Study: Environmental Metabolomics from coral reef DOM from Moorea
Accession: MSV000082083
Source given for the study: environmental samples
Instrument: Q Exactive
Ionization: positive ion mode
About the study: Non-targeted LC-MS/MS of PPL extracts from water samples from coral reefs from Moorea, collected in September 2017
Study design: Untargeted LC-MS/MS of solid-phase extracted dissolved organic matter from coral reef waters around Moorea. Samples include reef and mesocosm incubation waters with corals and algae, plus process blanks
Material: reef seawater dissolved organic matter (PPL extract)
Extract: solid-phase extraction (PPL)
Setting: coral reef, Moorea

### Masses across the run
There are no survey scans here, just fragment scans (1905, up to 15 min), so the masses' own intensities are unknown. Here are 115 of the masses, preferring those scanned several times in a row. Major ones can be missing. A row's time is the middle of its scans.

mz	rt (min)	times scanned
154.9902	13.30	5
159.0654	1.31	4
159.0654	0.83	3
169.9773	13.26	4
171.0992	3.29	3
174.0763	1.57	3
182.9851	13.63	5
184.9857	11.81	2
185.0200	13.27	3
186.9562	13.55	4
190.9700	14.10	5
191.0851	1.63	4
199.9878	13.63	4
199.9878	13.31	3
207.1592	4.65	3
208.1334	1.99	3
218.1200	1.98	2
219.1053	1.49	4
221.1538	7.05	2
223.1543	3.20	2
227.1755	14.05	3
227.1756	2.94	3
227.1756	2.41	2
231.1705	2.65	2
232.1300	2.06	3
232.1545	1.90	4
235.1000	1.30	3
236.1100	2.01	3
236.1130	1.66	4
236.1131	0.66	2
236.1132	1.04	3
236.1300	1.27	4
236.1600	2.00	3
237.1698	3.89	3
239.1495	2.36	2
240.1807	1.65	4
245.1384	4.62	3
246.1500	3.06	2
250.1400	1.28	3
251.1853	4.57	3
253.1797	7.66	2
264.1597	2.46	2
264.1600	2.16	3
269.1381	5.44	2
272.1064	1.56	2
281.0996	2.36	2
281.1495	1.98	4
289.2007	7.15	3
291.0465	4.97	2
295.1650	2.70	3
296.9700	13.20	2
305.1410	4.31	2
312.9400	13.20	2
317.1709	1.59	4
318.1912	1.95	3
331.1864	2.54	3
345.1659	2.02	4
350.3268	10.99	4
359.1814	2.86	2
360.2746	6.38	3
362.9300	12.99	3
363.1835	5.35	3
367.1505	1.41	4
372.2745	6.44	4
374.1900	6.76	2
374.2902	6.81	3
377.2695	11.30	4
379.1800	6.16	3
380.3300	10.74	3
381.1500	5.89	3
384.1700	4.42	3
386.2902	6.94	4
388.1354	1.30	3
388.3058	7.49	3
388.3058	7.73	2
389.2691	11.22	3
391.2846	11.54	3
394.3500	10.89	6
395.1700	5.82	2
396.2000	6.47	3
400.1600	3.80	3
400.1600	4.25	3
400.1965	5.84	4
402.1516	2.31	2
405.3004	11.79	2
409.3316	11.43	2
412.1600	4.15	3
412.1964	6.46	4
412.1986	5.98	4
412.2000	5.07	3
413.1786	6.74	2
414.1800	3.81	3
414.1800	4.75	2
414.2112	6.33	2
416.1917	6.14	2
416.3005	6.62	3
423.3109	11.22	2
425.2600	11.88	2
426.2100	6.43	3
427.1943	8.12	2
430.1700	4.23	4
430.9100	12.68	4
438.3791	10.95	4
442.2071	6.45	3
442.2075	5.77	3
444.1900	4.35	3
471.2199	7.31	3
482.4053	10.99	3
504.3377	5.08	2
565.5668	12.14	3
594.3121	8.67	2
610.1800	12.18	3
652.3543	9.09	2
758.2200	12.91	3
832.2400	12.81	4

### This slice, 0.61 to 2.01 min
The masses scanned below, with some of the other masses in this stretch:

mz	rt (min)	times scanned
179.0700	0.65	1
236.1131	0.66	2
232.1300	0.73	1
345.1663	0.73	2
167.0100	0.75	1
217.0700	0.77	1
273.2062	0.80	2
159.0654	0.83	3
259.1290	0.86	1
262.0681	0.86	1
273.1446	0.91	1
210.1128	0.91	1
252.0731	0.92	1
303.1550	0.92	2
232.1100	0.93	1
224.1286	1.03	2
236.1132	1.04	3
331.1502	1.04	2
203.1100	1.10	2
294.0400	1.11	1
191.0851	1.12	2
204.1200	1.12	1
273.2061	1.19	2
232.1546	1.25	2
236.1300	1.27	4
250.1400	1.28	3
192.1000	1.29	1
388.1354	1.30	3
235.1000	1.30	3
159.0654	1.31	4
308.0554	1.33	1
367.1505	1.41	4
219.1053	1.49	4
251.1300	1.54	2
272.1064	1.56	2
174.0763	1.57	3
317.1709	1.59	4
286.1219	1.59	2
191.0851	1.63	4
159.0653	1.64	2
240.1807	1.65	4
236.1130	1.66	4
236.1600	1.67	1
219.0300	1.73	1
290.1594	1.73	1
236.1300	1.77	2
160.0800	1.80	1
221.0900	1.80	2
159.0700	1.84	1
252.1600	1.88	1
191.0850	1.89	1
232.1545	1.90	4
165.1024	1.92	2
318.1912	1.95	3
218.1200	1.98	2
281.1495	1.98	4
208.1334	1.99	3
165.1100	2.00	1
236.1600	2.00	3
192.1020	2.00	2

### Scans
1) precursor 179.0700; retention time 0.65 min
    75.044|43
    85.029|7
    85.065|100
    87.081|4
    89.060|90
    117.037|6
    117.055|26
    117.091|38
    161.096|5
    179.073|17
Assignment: Level 4: C10H11O3+.
Peak assignments: 75.044 = C3H7O2+ (loss of C7H4O); 85.029 = C4H5O2+ (loss of C6H6O)

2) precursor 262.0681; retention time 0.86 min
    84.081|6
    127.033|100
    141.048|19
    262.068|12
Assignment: Formula candidates: C9H16N3O2S2+ 0.85. Assuming C9H16N3O2S2+: assigned product ions: 141.048 C6H9N2S+, 127.033 C5H7N2S+, 84.081 C5H10N+. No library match.

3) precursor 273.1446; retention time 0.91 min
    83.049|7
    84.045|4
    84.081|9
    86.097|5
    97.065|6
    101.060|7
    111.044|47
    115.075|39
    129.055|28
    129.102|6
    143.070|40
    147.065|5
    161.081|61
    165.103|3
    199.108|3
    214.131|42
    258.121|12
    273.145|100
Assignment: Tentative composition C12H21N2O5+. Confidence 0.79.
Peak assignments: 83.049 = C5H7O+ (loss of C7H14N2O4); 84.045 = C4H6NO+ (loss of C8H15NO4); 84.081 = C5H10N+ (loss of C7H11NO5); 86.097 = C5H12N+ (loss of C7H9NO5); 97.065 = C6H9O+ (loss of C6H12N2O4); 101.060 = C5H9O2+ (loss of C7H12N2O3); 111.044 = C6H7O2+ (loss of C6H14N2O3); 115.075 = C6H11O2+ (loss of C6H10N2O3); 129.055 = C6H9O3+ (loss of C6H12N2O2); 129.102 = C6H13N2O+ (loss of C6H8O4); 143.070 = C7H11O3+ (loss of C5H10N2O2); 147.065 = C6H11O4+ (loss of C6H10N2O); 161.081 = C7H13O4+ (loss of C5H8N2O); 165.103 = C9H13N2O+ (loss of C3H8O4); 199.108 = C9H15N2O3+ (loss of C3H6O2); 258.121 = C11H18N2O5+•; 273.145 = precursor

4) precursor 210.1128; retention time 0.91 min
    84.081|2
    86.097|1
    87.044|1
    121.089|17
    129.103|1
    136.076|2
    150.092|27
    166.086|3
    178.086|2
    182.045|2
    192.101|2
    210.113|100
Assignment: The ion is C11H16NO3+. Confidence 0.99.
Peak assignments: 84.081 = C5H10N+ (loss of C6H6O3); 86.097 = C5H12N+ (loss of C6H4O3); 87.044 = C4H7O2+ (loss of C7H9NO); 121.089 = C8H11N+•; 136.076 = C8H10NO+ (loss of C3H6O2); 150.092 = C9H12NO+ (loss of C2H4O2); 166.086 = C9H12NO2+ (loss of C2H4O); 178.086 = C10H12NO2+ (loss of CH4O); 192.101 = C11H14NO2+ (loss of H2O); 210.113 = precursor

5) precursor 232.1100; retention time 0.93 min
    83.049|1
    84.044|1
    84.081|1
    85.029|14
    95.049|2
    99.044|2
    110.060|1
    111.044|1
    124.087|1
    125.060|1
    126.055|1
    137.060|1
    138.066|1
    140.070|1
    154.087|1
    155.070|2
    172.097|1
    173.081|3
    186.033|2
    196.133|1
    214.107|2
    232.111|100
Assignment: Losses from the precursor: HCl to 196.133. Small ions: 140.070 C7H10NO2+, 138.066 C6H8N3O+, 126.055 C6H8NO2+, 125.060 C7H9O2+, 124.087 C6H10N3+, 111.044 C6H7O2+, 99.044 C5H7O2+, 95.049 C6H7O+, 85.029 C4H5O2+, 84.081 C5H10N+, 84.044 C4H6NO+. No formula scored well. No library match.

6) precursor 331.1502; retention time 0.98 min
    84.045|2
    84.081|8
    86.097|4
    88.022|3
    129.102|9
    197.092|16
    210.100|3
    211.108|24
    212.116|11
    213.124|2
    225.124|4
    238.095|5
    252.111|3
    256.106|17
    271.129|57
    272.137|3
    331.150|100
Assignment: Ion C14H23N2O7+, likely [M+H]+ of C14H22N2O7; structure open. Confidence 0.98.
Peak assignments: 84.045 = C4H6NO+; 84.081 = C5H10N+; 86.097 = C5H12N+; 129.102 = C6H13N2O+; 197.092 = C9H13N2O3+ (loss of C5H10O4); 211.108 = C10H15N2O3+ (loss of C4H8O4); 212.116 = C10H16N2O3+•; 213.124 = C10H17N2O3+ (loss of C4H6O4); 225.124 = C11H17N2O3+ (loss of C3H6O4); 256.106 = C11H16N2O5+•; 271.129 = C12H19N2O5+ (loss of C2H4O2); 331.150 = precursor

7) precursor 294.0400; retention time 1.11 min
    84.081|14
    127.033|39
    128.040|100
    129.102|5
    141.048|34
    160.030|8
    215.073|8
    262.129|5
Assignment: Small ions: 84.081 C5H10N+. No formula scored well. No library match.

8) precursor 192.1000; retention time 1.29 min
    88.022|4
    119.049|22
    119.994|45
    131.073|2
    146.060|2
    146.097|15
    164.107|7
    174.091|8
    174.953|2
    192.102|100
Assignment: The ion is C11H14NO2+. Confidence 0.92.
Peak assignments: 119.049 = C8H7O+ (loss of C3H7NO); 146.060 = C9H8NO+ (loss of C2H6O); 146.097 = C10H12N+ (loss of CH2O2); 164.107 = C10H14NO+ (loss of CO); 174.091 = C11H12NO+ (loss of H2O); 192.102 = precursor

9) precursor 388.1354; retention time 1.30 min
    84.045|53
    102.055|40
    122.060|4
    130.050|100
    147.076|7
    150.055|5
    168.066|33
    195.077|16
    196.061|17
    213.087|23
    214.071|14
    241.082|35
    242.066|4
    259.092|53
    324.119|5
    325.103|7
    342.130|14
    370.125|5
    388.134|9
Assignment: The ion is C15H22N3O9+. Confidence 0.93.
Peak assignments: 84.045 = C4H6NO+; 102.055 = C4H8NO2+; 122.060 = C7H8NO+; 130.050 = C5H8NO3+; 147.076 = C5H11N2O3+; 150.055 = C8H8NO2+; 168.066 = C8H10NO3+; 195.077 = C9H11N2O3+ (loss of C6H11NO6); 196.061 = C9H10NO4+ (loss of C6H12N2O5); 213.087 = C9H13N2O4+ (loss of C6H9NO5); 214.071 = C9H12NO5+ (loss of C6H10N2O4); 241.082 = C10H13N2O5+ (loss of C5H9NO4); 242.066 = C10H12NO6+ (loss of C5H10N2O3); 259.092 = C10H15N2O6+ (loss of C5H7NO3); 324.119 = C14H18N3O6+ (loss of CH2O2 + H2O); 325.103 = C14H17N2O7+ (loss of CH5NO2); 342.130 = C14H20N3O7+ (loss of CH2O2); 370.125 = C15H20N3O8+ (loss of H2O); 388.134 = precursor

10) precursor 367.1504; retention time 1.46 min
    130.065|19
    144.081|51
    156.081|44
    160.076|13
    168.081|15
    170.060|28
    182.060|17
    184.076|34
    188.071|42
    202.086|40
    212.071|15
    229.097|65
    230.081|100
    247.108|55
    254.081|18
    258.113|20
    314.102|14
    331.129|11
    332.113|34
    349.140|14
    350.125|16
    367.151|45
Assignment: Ion C17H23N2O7+; neutral C17H22N2O7, RDBE 8; structure open.
Peak assignments: 130.065 = C9H8N+; 144.081 = C10H10N+; 156.081 = C11H10N+; 160.076 = C10H10NO+; 168.081 = C12H10N+ (loss of C5H13NO7); 170.060 = C11H8NO+ (loss of C6H15NO6); 182.060 = C12H8NO+; 184.076 = C12H10NO+ (loss of C5H13NO6); 188.071 = C11H10NO2+ (loss of C6H13NO5); 202.086 = C12H12NO2+ (loss of C5H11NO5); 229.097 = C13H13N2O2+ (loss of C4H10O5); 230.081 = C13H12NO3+ (loss of C4H11NO4); 247.108 = C13H15N2O3+ (loss of C4H8O4); 254.081 = C15H12NO3+; 258.113 = C15H16NO3+ (loss of C2H7NO4); 314.102 = C17H16NO5+ (loss of 2 H2O + NH3); 331.129 = C17H19N2O5+ (loss of 2 H2O); 332.113 = C17H18NO6+ (loss of H2O + NH3); 349.140 = C17H21N2O6+ (loss of H2O); 350.125 = C17H20NO7+ (loss of NH3); 367.151 = precursor

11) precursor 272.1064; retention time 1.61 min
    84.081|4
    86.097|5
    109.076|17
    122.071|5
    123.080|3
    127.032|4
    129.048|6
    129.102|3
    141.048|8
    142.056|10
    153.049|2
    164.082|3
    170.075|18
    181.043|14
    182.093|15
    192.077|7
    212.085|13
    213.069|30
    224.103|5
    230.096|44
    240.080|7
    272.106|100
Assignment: Ion C11H18N3O3S+, likely [M+H]+ of C11H17N3O3S; structure open. Confidence 0.99.
Peak assignments: 84.081 = C5H10N+ (loss of C6H8N2O3S); 86.097 = C5H12N+ (loss of C6H6N2O3S); 109.076 = C6H9N2+ (loss of C5H9NO3S); 122.071 = C6H8N3+ (loss of C5H10O3S); 123.080 = C8H11O+ (loss of C3H7N3O2S); 127.032 = C5H7N2S+ (loss of C6H11NO3); 129.048 = C5H9N2S+ (loss of C6H9NO3); 129.102 = C6H13N2O+ (loss of C5H5NO2S); 141.048 = C6H9N2S+ (loss of C5H9NO3); 153.049 = C7H9N2S+ (loss of C4H9NO3); 164.082 = C8H10N3O+ (loss of C3H8O2S); 170.075 = C7H12N3S+ (loss of C4H6O3); 181.043 = C8H9N2OS+ (loss of C3H9NO2); 182.093 = C8H12N3O2+ (loss of C3H6OS); 192.077 = C9H10N3O2+; 212.085 = C9H14N3OS+ (loss of C2H4O2); 213.069 = C9H13N2O2S+ (loss of C2H5NO); 224.103 = C10H14N3O3+ (loss of CH4S); 230.096 = C9H16N3O2S+ (loss of C2H2O); 240.080 = C10H14N3O2S+ (loss of CH4O); 272.106 = precursor
Candidates for C11H17N3O3S [M+H]+, with the chance of each: COC(=O)C(Cc1c(SC)ncn1C)NC(C)=O (in silico), p=11%; none of these, p=89%

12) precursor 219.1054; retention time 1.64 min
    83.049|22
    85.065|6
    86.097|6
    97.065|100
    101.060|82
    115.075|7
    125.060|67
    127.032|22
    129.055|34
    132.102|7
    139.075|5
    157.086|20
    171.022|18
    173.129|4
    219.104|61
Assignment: Tentative composition C10H19O3S+. Confidence 0.88.
Peak assignments: 83.049 = C5H7O+ (loss of C5H12O2S); 85.065 = C5H9O+ (loss of C5H10O2S); 97.065 = C6H9O+ (loss of C4H10O2S); 101.060 = C5H9O2+ (loss of C5H10OS); 115.075 = C6H11O2+ (loss of C4H8OS); 125.060 = C7H9O2+; 129.055 = C6H9O3+ (loss of C4H10S); 139.075 = C8H11O2+; 157.086 = C8H13O3+ (loss of C2H6S); 219.104 = precursor

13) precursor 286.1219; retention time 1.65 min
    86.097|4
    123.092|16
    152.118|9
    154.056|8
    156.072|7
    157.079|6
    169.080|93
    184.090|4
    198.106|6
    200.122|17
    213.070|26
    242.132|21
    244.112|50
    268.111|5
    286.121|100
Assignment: Ion C12H20N3O3S+, likely [M+H]+ of C12H19N3O3S; structure open. Confidence 0.80.
Peak assignments: 86.097 = C5H12N+; 123.092 = C7H11N2+ (loss of C5H9NO3S); 152.118 = C8H14N3+ (loss of C4H6O3S); 157.079 = C7H13N2S+ (loss of C5H7NO3); 169.080 = C8H13N2S+ (loss of C4H7NO3); 184.090 = C8H14N3S+ (loss of C4H6O3); 198.106 = C9H16N3S+ (loss of C3H4O3); 200.122 = C9H18N3S+ (loss of C3H2O3); 213.070 = C9H13N2O2S+ (loss of C3H7NO); 242.132 = C11H20N3OS+ (loss of CO2); 244.112 = C10H18N3O2S+ (loss of C2H2O); 268.111 = C12H18N3O2S+ (loss of H2O); 286.121 = precursor
Candidates for C12H19N3O3S [M+H]+, with the chance of each: CSc1c(CC(C(=O)[O-])N(C)C(C)=O)[n+](C)cn1C (in silico), p=20%; none of these, p=80%

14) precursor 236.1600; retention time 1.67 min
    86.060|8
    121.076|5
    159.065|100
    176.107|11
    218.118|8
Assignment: Small ions: 86.060 C4H8NO+. No formula scored well. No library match.

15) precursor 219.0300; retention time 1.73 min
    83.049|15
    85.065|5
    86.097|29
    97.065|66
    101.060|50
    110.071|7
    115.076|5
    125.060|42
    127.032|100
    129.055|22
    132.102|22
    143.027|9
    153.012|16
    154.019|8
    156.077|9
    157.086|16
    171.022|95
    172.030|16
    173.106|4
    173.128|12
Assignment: No formula scored well. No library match.

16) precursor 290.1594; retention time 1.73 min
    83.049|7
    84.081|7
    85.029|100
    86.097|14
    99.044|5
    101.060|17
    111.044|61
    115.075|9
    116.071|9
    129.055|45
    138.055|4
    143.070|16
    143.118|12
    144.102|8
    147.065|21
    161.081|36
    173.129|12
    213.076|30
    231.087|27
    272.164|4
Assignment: Level 3: CAR 6:1;O2 | C13H23NO6 | [M+H]+. Only the carbons, unsaturation and extra oxygens of the chain are known.
Peak assignments: 83.049 = C5H7O+; 84.081 = C5H10N+; 85.029 = C4H5O2+; 86.097 = C5H12N+; 99.044 = C5H7O2+ (loss of C8H17NO4); 101.060 = C5H9O2+ (loss of C8H15NO4); 111.044 = C6H7O2+ (loss of C7H17NO4); 115.075 = C6H11O2+ (loss of C7H13NO4); 116.071 = C5H10NO2+ (loss of C8H14O4); 129.055 = C6H9O3+ (loss of C7H15NO3); 138.055 = C7H8NO2+; 143.070 = C7H11O3+ (loss of C6H13NO3); 144.102 = C7H14NO2+ (loss of C6H10O4); 147.065 = C6H11O4+ (loss of C7H13NO2); 161.081 = C7H13O4+ (loss of C6H11NO2); 213.076 = C10H13O5+; 231.087 = C10H15O6+ (loss of C3H9N)

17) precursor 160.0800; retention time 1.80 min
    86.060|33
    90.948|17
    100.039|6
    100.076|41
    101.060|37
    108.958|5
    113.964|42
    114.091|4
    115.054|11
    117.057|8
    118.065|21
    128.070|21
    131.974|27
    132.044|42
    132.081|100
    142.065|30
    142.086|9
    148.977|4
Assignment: Small ions: 100.076 C5H10NO+, 86.060 C4H8NO+. No formula scored well. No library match.

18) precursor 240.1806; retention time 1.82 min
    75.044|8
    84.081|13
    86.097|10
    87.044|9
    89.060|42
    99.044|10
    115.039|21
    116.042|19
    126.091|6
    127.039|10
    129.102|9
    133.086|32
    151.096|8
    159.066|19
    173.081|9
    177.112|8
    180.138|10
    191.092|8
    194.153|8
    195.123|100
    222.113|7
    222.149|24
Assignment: Ion C10H26NO5+, likely [M+NH4]+ of C10H22O5; structure open. A better scan would help confirm this. Confidence 0.85.
Peak assignments: 75.044 = C3H7O2+; 87.044 = C4H7O2+; 89.060 = C4H9O2+; 99.044 = C5H7O2+; 115.039 = C5H7O3+; 151.096 = C6H15O4+ (loss of C4H11NO); 177.112 = C8H17O4+; 195.123 = C8H19O5+ (loss of C2H7N)

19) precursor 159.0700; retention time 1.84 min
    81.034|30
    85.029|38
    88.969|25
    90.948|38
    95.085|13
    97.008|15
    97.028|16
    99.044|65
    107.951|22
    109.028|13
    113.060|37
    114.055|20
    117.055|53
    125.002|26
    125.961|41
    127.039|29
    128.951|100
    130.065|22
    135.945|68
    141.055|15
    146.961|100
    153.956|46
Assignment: Reads as inorganic or metal-containing ion. A better scan would help confirm this. Confidence 0.78.

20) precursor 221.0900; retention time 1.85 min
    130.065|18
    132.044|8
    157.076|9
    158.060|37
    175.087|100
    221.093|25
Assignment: Ion C11H13N2O3+, likely [M+H]+ of C11H12N2O3; structure open. Confidence 0.87.
Peak assignments: 130.065 = C9H8N+ (loss of C2H5NO3); 132.044 = C8H6NO+ (loss of C3H7NO2); 157.076 = C10H9N2+ (loss of CH2O2 + H2O); 158.060 = C10H8NO+ (loss of CH5NO2); 175.087 = C10H11N2O+ (loss of CH2O2); 221.093 = precursor
Candidates, with the chance of each: Oxindolylalanine, NC(CC1C(=O)Nc2ccccc21)C(=O)O as [M+H]+, p=10%; 2-hydroxy-tryptophan, NC(Cc1c(O)[nH]c2ccccc12)C(=O)O as [M+H]+, p=6%; NC(Cc1cccc(CC(=O)NO)c1)C(=O)O as [M+H-H2O]+, p=3%; none of these, p=81%

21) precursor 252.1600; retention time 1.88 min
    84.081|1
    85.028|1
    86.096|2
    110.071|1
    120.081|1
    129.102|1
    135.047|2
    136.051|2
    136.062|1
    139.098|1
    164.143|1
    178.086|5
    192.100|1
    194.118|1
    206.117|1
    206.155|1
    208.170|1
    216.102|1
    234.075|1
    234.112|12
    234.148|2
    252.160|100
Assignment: Tentative composition C14H22NO3+. This ion alone may not settle the call.

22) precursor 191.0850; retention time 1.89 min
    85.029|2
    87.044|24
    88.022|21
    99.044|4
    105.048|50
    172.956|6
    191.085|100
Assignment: Ion C7H15N2O2S+, likely [M+H]+ of C7H14N2O2S; structure open. Confidence 0.83.
Peak assignments: 85.029 = C4H5O2+ (loss of C3H10N2S); 87.044 = C4H7O2+ (loss of C3H8N2S); 88.022 = C3H6NS+ (loss of C4H9NO2); 99.044 = C5H7O2+ (loss of C2H8N2S); 105.048 = C3H9N2S+ (loss of C4H6O2); 191.085 = precursor

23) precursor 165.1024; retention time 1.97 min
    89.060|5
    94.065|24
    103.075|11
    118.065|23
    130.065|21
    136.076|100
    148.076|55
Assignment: Likely Kynuramine, NCCC(=O)c1ccccc1N (C9H12N2O, [M+H]+). Confidence 0.80.
Peak assignments: 94.065 = C6H8N+ (*c1ccccc1N); 118.065 = C8H8N+ (loss of CH5NO); 130.065 = C9H8N+ (loss of H2O + NH3); 136.076 = C8H10NO+ (loss of CH3N); 148.076 = C9H10NO+ (loss of NH3)
Candidates for C9H12N2O [M+H]+, with the chance of each: Kynuramine, NCCC(=O)c1ccccc1N, p=80%; none of these, p=20%

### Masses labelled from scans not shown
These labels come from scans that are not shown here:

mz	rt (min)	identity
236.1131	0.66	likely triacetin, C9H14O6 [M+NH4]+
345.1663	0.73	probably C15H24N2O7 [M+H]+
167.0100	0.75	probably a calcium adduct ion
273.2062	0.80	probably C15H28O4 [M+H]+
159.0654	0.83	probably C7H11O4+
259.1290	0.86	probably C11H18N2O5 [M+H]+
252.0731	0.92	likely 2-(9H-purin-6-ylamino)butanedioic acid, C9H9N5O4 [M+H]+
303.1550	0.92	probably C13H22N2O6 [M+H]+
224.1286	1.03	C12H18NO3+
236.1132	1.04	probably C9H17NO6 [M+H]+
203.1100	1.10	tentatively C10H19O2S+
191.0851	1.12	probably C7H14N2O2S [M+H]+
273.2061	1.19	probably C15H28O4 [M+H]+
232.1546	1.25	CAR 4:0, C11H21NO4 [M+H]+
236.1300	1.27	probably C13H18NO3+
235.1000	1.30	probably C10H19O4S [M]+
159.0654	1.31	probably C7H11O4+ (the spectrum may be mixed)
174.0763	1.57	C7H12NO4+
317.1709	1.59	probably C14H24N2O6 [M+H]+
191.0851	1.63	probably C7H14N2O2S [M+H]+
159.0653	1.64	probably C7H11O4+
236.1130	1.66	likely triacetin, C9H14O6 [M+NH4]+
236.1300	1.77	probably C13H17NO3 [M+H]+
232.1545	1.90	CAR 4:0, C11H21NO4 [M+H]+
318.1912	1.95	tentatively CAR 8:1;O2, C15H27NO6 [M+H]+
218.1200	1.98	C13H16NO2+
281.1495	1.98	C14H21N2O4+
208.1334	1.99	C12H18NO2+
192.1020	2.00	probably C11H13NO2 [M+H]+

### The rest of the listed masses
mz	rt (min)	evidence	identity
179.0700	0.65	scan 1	C10H11O3+
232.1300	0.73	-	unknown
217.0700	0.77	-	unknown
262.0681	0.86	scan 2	unknown
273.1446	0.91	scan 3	tentatively C12H21N2O5+
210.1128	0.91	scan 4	C11H16NO3+
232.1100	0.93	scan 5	unknown
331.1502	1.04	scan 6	probably C14H22N2O7 [M+H]+
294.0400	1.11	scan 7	unknown
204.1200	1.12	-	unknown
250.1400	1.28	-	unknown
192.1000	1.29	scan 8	C11H14NO2+
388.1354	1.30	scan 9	C15H22N3O9+
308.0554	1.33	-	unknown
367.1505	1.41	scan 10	C17H23N2O7+
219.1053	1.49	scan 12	tentatively C10H19O3S+
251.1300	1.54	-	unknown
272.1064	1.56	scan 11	probably C11H17N3O3S [M+H]+
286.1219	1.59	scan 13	probably C12H19N3O3S [M+H]+
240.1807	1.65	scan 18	probably C10H22O5 [M+NH4]+
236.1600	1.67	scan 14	unknown
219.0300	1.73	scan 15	unknown
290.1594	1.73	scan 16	CAR 6:1;O2, C13H23NO6 [M+H]+
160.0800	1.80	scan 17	unknown
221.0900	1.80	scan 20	probably C11H12N2O3 [M+H]+
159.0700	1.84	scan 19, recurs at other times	probably an inorganic or metal-containing ion (perhaps background, or a peak's tail)
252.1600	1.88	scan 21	tentatively C14H22NO3+
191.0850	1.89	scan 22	probably C7H14N2O2S [M+H]+
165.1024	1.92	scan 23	likely Kynuramine, C9H12N2O [M+H]+
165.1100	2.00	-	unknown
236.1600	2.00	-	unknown